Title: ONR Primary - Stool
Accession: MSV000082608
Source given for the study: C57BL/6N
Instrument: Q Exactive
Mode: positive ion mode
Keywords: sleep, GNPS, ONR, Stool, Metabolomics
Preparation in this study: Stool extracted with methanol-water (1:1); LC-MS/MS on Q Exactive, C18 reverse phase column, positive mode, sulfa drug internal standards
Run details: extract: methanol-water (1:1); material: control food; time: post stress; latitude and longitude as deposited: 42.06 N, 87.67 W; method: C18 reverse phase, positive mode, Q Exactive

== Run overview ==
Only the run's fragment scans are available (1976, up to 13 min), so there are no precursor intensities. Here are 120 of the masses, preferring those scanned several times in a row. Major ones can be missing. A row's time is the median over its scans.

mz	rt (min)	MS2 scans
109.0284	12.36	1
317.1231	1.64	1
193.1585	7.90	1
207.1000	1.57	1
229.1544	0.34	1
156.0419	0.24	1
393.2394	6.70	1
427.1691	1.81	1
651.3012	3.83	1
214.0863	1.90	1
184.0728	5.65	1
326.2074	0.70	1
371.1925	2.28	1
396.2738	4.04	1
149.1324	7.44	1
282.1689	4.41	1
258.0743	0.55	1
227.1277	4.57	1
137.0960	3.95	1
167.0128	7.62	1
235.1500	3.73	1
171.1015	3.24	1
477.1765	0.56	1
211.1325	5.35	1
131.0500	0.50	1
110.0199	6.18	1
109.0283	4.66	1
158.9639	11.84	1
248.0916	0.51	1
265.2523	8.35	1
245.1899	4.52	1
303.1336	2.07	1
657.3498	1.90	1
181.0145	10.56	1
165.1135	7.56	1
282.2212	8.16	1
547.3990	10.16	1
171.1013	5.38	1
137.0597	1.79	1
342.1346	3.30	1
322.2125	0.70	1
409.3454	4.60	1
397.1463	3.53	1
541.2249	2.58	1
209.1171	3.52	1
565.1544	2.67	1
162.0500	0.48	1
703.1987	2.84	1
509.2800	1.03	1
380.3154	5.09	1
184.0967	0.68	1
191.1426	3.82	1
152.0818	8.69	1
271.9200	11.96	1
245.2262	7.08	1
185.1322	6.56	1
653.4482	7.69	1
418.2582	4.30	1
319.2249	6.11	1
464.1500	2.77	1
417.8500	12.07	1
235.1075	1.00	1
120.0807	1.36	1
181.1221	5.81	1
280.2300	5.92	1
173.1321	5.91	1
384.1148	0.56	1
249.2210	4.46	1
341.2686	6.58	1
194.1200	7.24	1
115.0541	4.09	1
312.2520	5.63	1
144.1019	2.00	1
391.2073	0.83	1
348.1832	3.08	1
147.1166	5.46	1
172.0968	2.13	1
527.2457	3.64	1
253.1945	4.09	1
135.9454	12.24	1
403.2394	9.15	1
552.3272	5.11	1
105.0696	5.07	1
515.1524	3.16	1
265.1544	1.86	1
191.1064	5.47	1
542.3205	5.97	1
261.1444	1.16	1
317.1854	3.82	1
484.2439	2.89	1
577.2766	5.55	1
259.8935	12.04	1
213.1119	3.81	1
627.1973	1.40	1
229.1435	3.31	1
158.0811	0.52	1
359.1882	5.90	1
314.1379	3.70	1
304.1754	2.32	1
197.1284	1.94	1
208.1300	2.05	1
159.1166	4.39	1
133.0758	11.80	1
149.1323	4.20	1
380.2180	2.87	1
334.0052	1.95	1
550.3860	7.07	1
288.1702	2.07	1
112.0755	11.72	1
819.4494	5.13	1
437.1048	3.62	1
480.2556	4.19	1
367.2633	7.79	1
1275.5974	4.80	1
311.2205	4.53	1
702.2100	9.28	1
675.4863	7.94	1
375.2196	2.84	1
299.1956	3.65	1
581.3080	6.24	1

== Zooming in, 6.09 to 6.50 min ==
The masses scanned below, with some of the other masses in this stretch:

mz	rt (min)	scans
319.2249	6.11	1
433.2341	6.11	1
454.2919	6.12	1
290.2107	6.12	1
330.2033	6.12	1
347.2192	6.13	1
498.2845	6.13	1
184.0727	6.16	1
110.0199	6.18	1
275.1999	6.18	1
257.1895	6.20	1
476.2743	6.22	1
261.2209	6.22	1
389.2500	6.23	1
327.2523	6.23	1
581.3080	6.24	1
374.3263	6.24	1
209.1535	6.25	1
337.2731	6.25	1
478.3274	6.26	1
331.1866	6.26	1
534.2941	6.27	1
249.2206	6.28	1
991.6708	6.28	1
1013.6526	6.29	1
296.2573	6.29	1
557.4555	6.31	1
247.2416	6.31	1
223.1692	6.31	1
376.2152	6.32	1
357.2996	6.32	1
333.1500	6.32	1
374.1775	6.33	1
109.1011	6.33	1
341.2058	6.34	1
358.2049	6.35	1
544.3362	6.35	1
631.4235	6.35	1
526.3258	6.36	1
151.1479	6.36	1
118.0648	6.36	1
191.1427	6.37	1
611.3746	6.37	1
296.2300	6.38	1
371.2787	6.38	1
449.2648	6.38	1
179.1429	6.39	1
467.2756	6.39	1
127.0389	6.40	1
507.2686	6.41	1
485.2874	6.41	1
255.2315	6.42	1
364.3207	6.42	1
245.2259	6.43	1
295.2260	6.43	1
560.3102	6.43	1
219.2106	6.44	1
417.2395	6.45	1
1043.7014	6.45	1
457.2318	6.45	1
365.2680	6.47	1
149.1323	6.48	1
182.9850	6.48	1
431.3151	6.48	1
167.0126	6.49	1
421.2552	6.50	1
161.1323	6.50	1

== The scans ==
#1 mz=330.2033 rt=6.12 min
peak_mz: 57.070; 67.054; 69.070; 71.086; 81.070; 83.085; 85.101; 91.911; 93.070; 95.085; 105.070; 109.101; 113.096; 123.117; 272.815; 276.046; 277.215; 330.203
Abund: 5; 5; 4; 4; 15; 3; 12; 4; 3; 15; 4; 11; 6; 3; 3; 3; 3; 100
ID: C18H29NNaO3+; most likely C18H29NO3 as [M+Na]+. No structure assigned. This ion alone may not settle the call.
Peaks:
57.070 C4H9+
67.054 C5H7+
69.070 C5H9+
71.086 C5H11+
81.070 C6H9+
83.085 C6H11+
85.101 C6H13+
93.070 C7H9+
95.085 C7H11+
105.070 C8H9+
109.101 C8H13+
113.096 C7H13O+
123.117 C9H15+
277.215 C18H29O2+ (loss of NNaO)
330.203 C18H29NNaO3+ (precursor)

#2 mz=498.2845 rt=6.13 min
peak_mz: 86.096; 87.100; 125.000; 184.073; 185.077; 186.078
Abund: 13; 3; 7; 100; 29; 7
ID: Probably LPS 16:0, C22H44NO9P, as [M+H]+. A better scan would help confirm this.
Peaks:
86.096 C5H12N+
125.000 C2H6O4P+
184.073 C5H15NO4P+

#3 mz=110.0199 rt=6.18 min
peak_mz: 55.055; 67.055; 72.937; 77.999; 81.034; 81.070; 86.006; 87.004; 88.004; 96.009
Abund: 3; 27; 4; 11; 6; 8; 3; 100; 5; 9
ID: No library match. No confident formula.

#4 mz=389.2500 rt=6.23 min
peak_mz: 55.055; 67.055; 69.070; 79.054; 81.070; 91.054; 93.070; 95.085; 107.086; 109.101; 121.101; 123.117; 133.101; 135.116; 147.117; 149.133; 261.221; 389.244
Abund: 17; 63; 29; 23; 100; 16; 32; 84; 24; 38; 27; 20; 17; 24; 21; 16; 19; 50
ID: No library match. Formula candidates: C24H37O2S+, score 0.14; C18H38NaO7+, score 0.10. Small ions: 149.133 C11H17+, 147.117 C11H15+, 135.116 C10H15+, 133.101 C10H13+, 123.117 C9H15+, 121.101 C9H13+, 109.101 C8H13+, 107.086 C8H11+, 95.085 C7H11+, 93.070 C7H9+, 91.054 C7H7+, 81.070 C6H9+, 79.054 C6H7+, 69.070 C5H9+, 67.055 C5H7+, 55.055 C4H7+.

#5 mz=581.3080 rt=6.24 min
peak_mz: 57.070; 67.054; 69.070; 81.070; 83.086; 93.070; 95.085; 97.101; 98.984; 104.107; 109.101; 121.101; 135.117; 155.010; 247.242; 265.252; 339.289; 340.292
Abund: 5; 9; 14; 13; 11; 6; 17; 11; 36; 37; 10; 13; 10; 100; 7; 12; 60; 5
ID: Tentatively the lipid LPI 18:1 (C27H51O12P, [M+H-H2O]+).
Peaks:
57.070 C4H9+
67.054 C5H7+
69.070 C5H9+
81.070 C6H9+
83.086 C6H11+
93.070 C7H9+
95.085 C7H11+
97.101 C7H13+
98.984 H4O4P+
109.101 C8H13+
121.101 C9H13+
135.117 C10H15+
155.010 C3H8O5P+
247.242 C18H31+
265.252 C18H33O+
339.289 C21H39O3+

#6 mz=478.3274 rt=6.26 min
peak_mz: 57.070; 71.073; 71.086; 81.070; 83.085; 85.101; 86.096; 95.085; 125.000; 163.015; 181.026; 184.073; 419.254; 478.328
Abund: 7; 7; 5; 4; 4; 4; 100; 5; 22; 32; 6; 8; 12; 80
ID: Probably LPC 16:0, C24H50NO7P, as [M+H-H2O]+.
Peaks:
57.070 C4H9+
71.086 C5H11+
86.096 C5H12N+
95.085 C7H11+
125.000 C2H6O4P+
163.015 C5H8O4P+
181.026 C5H10O5P+
184.073 C5H15NO4P+
419.254 C21H40O6P+ (loss of C3H9N)
478.328 C24H49NO6P+ (precursor)

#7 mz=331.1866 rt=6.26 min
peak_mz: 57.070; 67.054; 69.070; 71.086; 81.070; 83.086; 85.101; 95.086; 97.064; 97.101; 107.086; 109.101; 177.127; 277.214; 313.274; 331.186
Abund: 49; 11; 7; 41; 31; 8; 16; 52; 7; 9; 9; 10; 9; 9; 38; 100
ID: Ion formula probably C18H28NaO4+.
Ranked candidates for C18H28O4 [M+Na]+:
5-O-Methylembelin, CCCCCCCCCCCC1=C(O)C(=O)C=C(OC)C1=O 0.22
something else 0.78
Peaks:
57.070 C4H9+
67.054 C5H7+
69.070 C5H9+
71.086 C5H11+
81.070 C6H9+
83.086 C6H11+
85.101 C6H13+
95.086 C7H11+
97.064 C6H9O+
97.101 C7H13+
107.086 C8H11+
109.101 C8H13+
177.127 C12H17O+
331.186 C18H28NaO4+ (precursor)

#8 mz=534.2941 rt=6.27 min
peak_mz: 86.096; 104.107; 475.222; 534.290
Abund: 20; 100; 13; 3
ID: Probably LPC 16:0, C24H50NO7P, as [M+K]+.
Peaks:
86.096 C5H12N+
104.107 C5H14NO+
475.222 C21H41KO7P+ (loss of C3H9N)
534.290 C24H50KNO7P+ (precursor)

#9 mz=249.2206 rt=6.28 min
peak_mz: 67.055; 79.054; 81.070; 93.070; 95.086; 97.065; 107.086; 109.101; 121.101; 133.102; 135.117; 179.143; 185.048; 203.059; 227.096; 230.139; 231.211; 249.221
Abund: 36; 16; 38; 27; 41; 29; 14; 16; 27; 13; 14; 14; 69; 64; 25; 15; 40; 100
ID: Ion formula C17H29O+; adduct and structure open.
Peaks:
67.055 C5H7+
79.054 C6H7+
81.070 C6H9+
93.070 C7H9+
95.086 C7H11+
97.065 C6H9O+
107.086 C8H11+
109.101 C8H13+
121.101 C9H13+
133.102 C10H13+
135.117 C10H15+
179.143 C12H19O+ (loss of C5H10)
231.211 C17H27+ (loss of H2O)
249.221 C17H29O+ (precursor)

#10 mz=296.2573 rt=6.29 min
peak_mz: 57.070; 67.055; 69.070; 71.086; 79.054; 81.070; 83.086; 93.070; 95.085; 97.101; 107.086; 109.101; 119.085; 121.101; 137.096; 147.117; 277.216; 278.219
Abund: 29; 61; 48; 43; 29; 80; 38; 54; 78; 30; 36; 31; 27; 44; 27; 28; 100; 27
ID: Ion formula C18H34NO2+; adduct and structure open.
Peaks:
57.070 C4H9+
67.055 C5H7+
69.070 C5H9+
71.086 C5H11+
79.054 C6H7+
81.070 C6H9+
83.086 C6H11+
93.070 C7H9+
95.085 C7H11+
97.101 C7H13+
107.086 C8H11+
109.101 C8H13+
119.085 C9H11+
121.101 C9H13+
137.096 C9H13O+
147.117 C11H15+

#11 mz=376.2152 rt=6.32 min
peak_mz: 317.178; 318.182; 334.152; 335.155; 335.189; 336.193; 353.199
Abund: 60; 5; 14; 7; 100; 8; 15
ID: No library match. Formula candidates: C18H34NO5S+, score 0.73. If right, neutral C18H33NO5S, [M+H]+. Under C18H34NO5S+: fragment formulas: 335.189 C16H31O5S+, 317.178 C16H29O4S+.

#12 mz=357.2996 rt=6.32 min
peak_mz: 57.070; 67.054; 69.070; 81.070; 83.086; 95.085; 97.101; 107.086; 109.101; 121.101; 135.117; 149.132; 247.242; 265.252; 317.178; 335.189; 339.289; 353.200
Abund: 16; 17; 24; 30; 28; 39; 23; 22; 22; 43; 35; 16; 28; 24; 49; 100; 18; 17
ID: Ion formula C21H41O4+; adduct and structure open.
Peaks:
57.070 C4H9+
67.054 C5H7+
69.070 C5H9+
81.070 C6H9+
83.086 C6H11+
95.085 C7H11+
97.101 C7H13+
107.086 C8H11+
109.101 C8H13+
121.101 C9H13+
135.117 C10H15+
149.132 C11H17+
247.242 C18H31+
265.252 C18H33O+ (loss of C3H8O3)
339.289 C21H39O3+ (loss of H2O)

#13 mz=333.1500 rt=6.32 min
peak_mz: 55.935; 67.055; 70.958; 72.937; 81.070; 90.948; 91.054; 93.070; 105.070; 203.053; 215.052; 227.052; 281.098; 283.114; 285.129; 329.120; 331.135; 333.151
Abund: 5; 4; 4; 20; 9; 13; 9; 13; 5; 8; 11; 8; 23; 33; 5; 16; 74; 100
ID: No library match. No confident formula. Small ions: 105.070 C8H9+, 93.070 C7H9+, 91.054 C7H7+, 81.070 C6H9+, 67.055 C5H7+.

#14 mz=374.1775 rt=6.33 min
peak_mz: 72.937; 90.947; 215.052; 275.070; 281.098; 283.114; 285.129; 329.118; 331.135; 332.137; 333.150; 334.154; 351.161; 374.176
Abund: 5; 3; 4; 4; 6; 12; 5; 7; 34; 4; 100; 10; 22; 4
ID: Likely metal adduct ion.

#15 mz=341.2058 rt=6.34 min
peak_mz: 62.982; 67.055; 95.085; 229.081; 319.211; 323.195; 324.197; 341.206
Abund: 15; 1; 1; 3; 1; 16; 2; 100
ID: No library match. No confident formula. Neutral losses: H2O to 323.195. Small ions: 67.055 C5H7+.

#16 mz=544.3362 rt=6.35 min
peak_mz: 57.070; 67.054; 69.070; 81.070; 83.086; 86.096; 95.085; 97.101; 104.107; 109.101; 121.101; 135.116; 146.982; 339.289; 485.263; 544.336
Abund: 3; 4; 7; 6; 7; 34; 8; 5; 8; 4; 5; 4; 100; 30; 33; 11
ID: Lipid LPC 18:1 (C26H52NO7P, [M+Na]+); chains and positions are not fixed.
Peaks:
67.054 C5H7+
69.070 C5H9+
81.070 C6H9+
83.086 C6H11+
86.096 C5H12N+
95.085 C7H11+
97.101 C7H13+
104.107 C5H14NO+
121.101 C9H13+
146.982 C2H5NaO4P+
339.289 C21H39O3+
485.263 C23H43NaO7P+ (loss of C3H9N)
544.336 C26H52NNaO7P+ (precursor)

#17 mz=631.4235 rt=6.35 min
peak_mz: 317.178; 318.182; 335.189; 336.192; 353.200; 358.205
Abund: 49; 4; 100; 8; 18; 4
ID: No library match. Formula candidates: C34H65O6P2+, score 0.23.

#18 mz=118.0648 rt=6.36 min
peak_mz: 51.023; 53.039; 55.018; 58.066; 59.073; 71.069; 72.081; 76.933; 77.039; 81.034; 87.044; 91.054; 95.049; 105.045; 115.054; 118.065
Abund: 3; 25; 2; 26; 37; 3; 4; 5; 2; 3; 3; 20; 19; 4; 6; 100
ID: Ion formula C8H8N+; adduct and structure open. Possibly formed in the source.

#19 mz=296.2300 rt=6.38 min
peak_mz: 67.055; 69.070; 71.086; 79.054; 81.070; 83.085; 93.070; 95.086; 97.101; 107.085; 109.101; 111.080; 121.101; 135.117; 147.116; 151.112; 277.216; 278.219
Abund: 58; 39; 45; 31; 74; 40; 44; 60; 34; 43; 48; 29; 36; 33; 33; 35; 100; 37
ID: Ion formula C18H31O3+; adduct and structure open. What was isolated is the M+1 isotope of that ion.

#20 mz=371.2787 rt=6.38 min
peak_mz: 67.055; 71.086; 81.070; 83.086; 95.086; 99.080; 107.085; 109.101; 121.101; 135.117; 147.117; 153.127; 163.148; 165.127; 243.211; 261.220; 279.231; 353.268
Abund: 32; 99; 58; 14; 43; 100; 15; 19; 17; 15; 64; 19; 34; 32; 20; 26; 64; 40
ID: Probably MG 18:2;O, C21H38O5, as [M+H]+.
Peaks:
67.055 C5H7+
71.086 C5H11+
81.070 C6H9+
83.086 C6H11+
95.086 C7H11+
99.080 C6H11O+
107.085 C8H11+
109.101 C8H13+
121.101 C9H13+
135.117 C10H15+
147.117 C11H15+
153.127 C10H17O+
163.148 C12H19+
165.127 C11H17O+
243.211 C18H27+
261.220 C18H29O+
279.231 C18H31O2+ (loss of C3H8O3)
353.268 C21H37O4+ (loss of H2O)

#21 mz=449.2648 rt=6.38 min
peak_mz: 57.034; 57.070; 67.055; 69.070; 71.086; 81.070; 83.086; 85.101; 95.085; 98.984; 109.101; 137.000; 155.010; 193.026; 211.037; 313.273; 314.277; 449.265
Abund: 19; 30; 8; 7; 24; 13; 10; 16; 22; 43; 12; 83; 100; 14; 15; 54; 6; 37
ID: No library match. Formula candidates: C22H42O7P+, score 0.22. Small ions: 109.101 C8H13+, 95.085 C7H11+, 85.101 C6H13+, 83.086 C6H11+, 81.070 C6H9+, 71.086 C5H11+, 69.070 C5H9+, 67.055 C5H7+, 57.070 C4H9+, 57.034 C3H5O+.

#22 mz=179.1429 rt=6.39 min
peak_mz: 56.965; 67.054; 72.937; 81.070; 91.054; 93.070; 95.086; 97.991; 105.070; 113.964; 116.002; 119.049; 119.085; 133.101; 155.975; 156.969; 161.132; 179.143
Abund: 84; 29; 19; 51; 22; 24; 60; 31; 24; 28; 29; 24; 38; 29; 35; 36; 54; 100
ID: C12H19O+; most likely C12H18O as [M+H]+. No structure assigned.
Ranked candidates for C12H18O [M+H]+:
2-cyclohexylidenecyclohexan-1-one, O=C1CCCCC1=C1CCCCC1 0.35
dodeca-2,4,6-trienal, CCCCCC=CC=CC=CC=O 0.05
something else 0.60
Peaks:
67.054 C5H7+
81.070 C6H9+ (loss of C6H10O)
91.054 C7H7+ (loss of C5H12O)
93.070 C7H9+ (loss of C5H10O)
95.086 C7H11+ (loss of C5H8O)
105.070 C8H9+ (loss of C4H10O)
119.085 C9H11+ (loss of C3H8O)
133.101 C10H13+ (loss of C2H6O)
161.132 C12H17+ (loss of H2O)
179.143 C12H19O+ (precursor)

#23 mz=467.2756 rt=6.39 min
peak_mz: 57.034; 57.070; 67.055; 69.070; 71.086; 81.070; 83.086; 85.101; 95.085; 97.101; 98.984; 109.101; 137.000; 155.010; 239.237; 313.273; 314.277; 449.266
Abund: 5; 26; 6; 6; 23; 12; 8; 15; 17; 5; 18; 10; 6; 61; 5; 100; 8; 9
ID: Ion formula probably C22H44O8P+.
Peaks:
57.034 C3H5O+
57.070 C4H9+
67.055 C5H7+
69.070 C5H9+
71.086 C5H11+
81.070 C6H9+
83.086 C6H11+
85.101 C6H13+
95.085 C7H11+
97.101 C7H13+
98.984 H4O4P+
109.101 C8H13+
137.000 C3H6O4P+
155.010 C3H8O5P+
239.237 C16H31O+
313.273 C19H37O3+
449.266 C22H42O7P+ (loss of H2O)

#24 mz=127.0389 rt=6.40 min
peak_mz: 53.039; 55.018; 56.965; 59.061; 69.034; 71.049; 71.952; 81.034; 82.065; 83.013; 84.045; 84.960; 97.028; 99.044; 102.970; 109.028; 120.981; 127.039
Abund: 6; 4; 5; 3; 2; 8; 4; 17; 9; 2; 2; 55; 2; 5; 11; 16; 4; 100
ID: Ion formula probably C6H7O3+.

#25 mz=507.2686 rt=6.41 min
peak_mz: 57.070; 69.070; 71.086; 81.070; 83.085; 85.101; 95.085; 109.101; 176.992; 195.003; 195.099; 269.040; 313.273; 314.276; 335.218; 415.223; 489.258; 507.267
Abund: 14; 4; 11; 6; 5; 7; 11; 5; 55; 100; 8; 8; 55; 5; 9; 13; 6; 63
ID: Lipid LPG 16:0 (C22H45O9P, [M+Na]+); chains and positions are not fixed.
Peaks:
57.070 C4H9+
69.070 C5H9+
71.086 C5H11+
81.070 C6H9+
83.085 C6H11+
85.101 C6H13+
95.085 C7H11+
109.101 C8H13+
176.992 C3H7NaO5P+
195.003 C3H9NaO6P+
195.099 C9H16NaO3+
269.040 C6H15NaO8P+
313.273 C19H37O3+
489.258 C22H43NaO8P+ (loss of H2O)
507.267 C22H45NaO9P+ (precursor)

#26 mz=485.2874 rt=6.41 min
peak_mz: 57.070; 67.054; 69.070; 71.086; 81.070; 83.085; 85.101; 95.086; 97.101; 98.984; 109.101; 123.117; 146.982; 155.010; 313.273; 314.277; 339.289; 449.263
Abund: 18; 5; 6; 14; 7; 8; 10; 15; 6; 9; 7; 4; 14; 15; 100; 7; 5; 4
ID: Appears at about the same time as scan 25, and the two masses fit one molecule, C22H45O9P, as [M+Na]+ there and [M+H]+ here. Tentatively the lipid LPG 16:0 (C22H45O9P, [M+H]+).
Peaks:
57.070 C4H9+
67.054 C5H7+
69.070 C5H9+
71.086 C5H11+
81.070 C6H9+
83.085 C6H11+
85.101 C6H13+
95.086 C7H11+
97.101 C7H13+
98.984 H4O4P+
109.101 C8H13+
123.117 C9H15+
155.010 C3H8O5P+
313.273 C19H37O3+
339.289 C21H39O3+

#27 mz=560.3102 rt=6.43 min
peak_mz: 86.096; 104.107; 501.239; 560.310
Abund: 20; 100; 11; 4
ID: Appears at about the same time as scan 16, and together they fit one molecule, C26H52NO7P, as [M+Na]+ there and [M+K]+ here. Probably LPC 18:1, C26H52NO7P, as [M+K]+.
Peaks:
86.096 C5H12N+
104.107 C5H14NO+
501.239 C23H43KO7P+ (loss of C3H9N)
560.310 C26H52KNO7P+ (precursor)

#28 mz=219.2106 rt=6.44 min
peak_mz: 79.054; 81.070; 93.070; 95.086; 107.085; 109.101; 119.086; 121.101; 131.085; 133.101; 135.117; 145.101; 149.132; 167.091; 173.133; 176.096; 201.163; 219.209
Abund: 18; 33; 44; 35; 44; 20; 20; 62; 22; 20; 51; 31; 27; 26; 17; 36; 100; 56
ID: Ion formula C16H27+; adduct and structure open.
Peaks:
79.054 C6H7+
81.070 C6H9+
93.070 C7H9+
95.086 C7H11+
107.085 C8H11+
109.101 C8H13+
119.086 C9H11+
121.101 C9H13+ (loss of C7H14)
133.101 C10H13+ (loss of C6H14)
135.117 C10H15+ (loss of C6H12)
149.132 C11H17+ (loss of C5H10)
219.209 C16H27+ (precursor)

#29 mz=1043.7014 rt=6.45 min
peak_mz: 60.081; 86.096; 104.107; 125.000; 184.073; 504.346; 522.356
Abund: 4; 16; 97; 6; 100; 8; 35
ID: Ion formula C52H105N2O14P2+; adduct and structure open.
Peaks:
86.096 C5H12N+
104.107 C5H14NO+
125.000 C2H6O4P+
184.073 C5H15NO4P+

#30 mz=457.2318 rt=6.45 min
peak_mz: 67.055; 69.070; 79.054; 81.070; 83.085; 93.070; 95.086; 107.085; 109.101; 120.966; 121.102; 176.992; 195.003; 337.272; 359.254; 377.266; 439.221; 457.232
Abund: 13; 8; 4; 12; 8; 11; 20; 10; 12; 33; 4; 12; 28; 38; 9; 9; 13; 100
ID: Tentatively the lipid LPA 18:2 (C21H39O7P, [M+Na]+).
Peaks:
67.055 C5H7+
69.070 C5H9+
79.054 C6H7+
81.070 C6H9+
83.085 C6H11+
93.070 C7H9+
95.086 C7H11+
107.085 C8H11+
109.101 C8H13+
121.102 C9H13+
176.992 C3H7NaO5P+
195.003 C3H9NaO6P+
337.272 C19H38NaO3+
377.266 C21H38NaO4+ (loss of HPO3)
439.221 C21H37NaO6P+ (loss of H2O)
457.232 C21H39NaO7P+ (precursor)

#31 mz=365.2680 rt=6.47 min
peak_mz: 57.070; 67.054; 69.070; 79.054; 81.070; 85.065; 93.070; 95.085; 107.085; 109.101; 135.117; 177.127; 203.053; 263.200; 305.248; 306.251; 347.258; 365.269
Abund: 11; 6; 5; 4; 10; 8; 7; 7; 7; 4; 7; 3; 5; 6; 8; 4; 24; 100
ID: Ion formula C22H37O4+; adduct and structure open.
Peaks:
57.070 C4H9+
67.054 C5H7+
69.070 C5H9+
79.054 C6H7+
81.070 C6H9+
85.065 C5H9O+
93.070 C7H9+
95.085 C7H11+
107.085 C8H11+
109.101 C8H13+
135.117 C10H15+
177.127 C12H17O+
263.200 C17H27O2+
305.248 C20H33O2+ (loss of C2H4O2)
347.258 C22H35O3+ (loss of H2O)
365.269 C22H37O4+ (precursor)

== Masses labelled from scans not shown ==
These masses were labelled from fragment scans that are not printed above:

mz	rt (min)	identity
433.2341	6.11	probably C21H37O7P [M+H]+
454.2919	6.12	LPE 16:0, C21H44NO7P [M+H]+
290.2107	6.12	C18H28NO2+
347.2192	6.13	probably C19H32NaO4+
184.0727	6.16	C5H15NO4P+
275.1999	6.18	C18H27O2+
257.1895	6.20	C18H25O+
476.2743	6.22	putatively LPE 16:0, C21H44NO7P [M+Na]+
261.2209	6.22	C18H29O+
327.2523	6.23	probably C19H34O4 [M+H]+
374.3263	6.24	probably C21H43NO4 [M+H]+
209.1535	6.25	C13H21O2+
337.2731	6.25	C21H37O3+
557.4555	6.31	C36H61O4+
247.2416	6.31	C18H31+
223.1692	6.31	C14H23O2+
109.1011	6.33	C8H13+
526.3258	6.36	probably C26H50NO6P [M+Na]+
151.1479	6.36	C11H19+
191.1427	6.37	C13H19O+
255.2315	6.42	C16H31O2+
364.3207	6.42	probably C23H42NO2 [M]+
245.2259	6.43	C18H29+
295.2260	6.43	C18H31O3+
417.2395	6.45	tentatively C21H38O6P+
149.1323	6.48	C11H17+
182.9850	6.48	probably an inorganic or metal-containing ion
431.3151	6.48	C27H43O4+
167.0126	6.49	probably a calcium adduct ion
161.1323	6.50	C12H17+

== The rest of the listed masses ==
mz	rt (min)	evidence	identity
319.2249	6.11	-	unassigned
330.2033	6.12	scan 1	probably C18H29NO3 [M+Na]+
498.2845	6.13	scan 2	likely LPS 16:0, C22H44NO9P [M+H]+
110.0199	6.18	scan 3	unassigned
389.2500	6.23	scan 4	unassigned
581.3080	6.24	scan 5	tentatively LPI 18:1, C27H51O12P [M+H-H2O]+
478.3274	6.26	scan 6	likely LPC 16:0, C24H50NO7P [M+H-H2O]+
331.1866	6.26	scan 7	tentatively C18H28NaO4+
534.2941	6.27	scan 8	likely LPC 16:0, C24H50NO7P [M+K]+
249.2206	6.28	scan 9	C17H29O+
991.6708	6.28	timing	probably [2M+H]+ of the molecule that gives 534.2941 (likely LPC 16:0)
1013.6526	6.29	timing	probably [2M+Na]+ of the molecule that gives 534.2941 (likely LPC 16:0)
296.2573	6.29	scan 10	C18H34NO2+
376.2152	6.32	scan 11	unassigned
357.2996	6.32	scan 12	C21H41O4+
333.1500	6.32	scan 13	unassigned
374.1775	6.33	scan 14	probably a metal adduct ion
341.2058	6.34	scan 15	unassigned
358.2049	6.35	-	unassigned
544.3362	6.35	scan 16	LPC 18:1, C26H52NO7P [M+Na]+
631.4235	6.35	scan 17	unassigned
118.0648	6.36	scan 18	probably C8H8N+
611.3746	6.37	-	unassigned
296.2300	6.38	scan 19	perhaps an isotope peak of C18H31O3+
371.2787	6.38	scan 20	likely MG 18:2;O, C21H38O5 [M+H]+
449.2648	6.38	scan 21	unassigned
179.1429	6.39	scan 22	probably C12H18O [M+H]+
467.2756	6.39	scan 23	tentatively C22H44O8P+
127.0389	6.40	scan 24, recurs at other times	tentatively C6H7O3+ (perhaps background, or a peak's tail)
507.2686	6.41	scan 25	LPG 16:0, C22H45O9P [M+Na]+
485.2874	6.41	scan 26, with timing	probably [M+H]+ of the molecule that gives 507.2686 (LPG 16:0)
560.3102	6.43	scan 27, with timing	probably [M+K]+ of the molecule that gives 544.3362 (LPC 18:1)
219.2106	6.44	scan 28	C16H27+
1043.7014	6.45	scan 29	C52H105N2O14P2+
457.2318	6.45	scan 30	tentatively LPA 18:2, C21H39O7P [M+Na]+
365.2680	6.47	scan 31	C22H37O4+
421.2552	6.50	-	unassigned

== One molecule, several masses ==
- At 6.27 min, 3 masses probably come from one molecule, likely LPC 16:0 (C24H50NO7P): 534.2941 [M+K]+, 991.6708 [2M+H]+ and 1013.6526 [2M+Na]+.
- At 6.35 min, 2 masses probably come from one molecule, LPC 18:1 (C26H52NO7P): 544.3362 [M+Na]+ and 560.3102 [M+K]+.
- At 6.41 min, 2 masses probably come from one molecule, LPG 16:0 (C22H45O9P): 507.2686 [M+Na]+ and 485.2874 [M+H]+.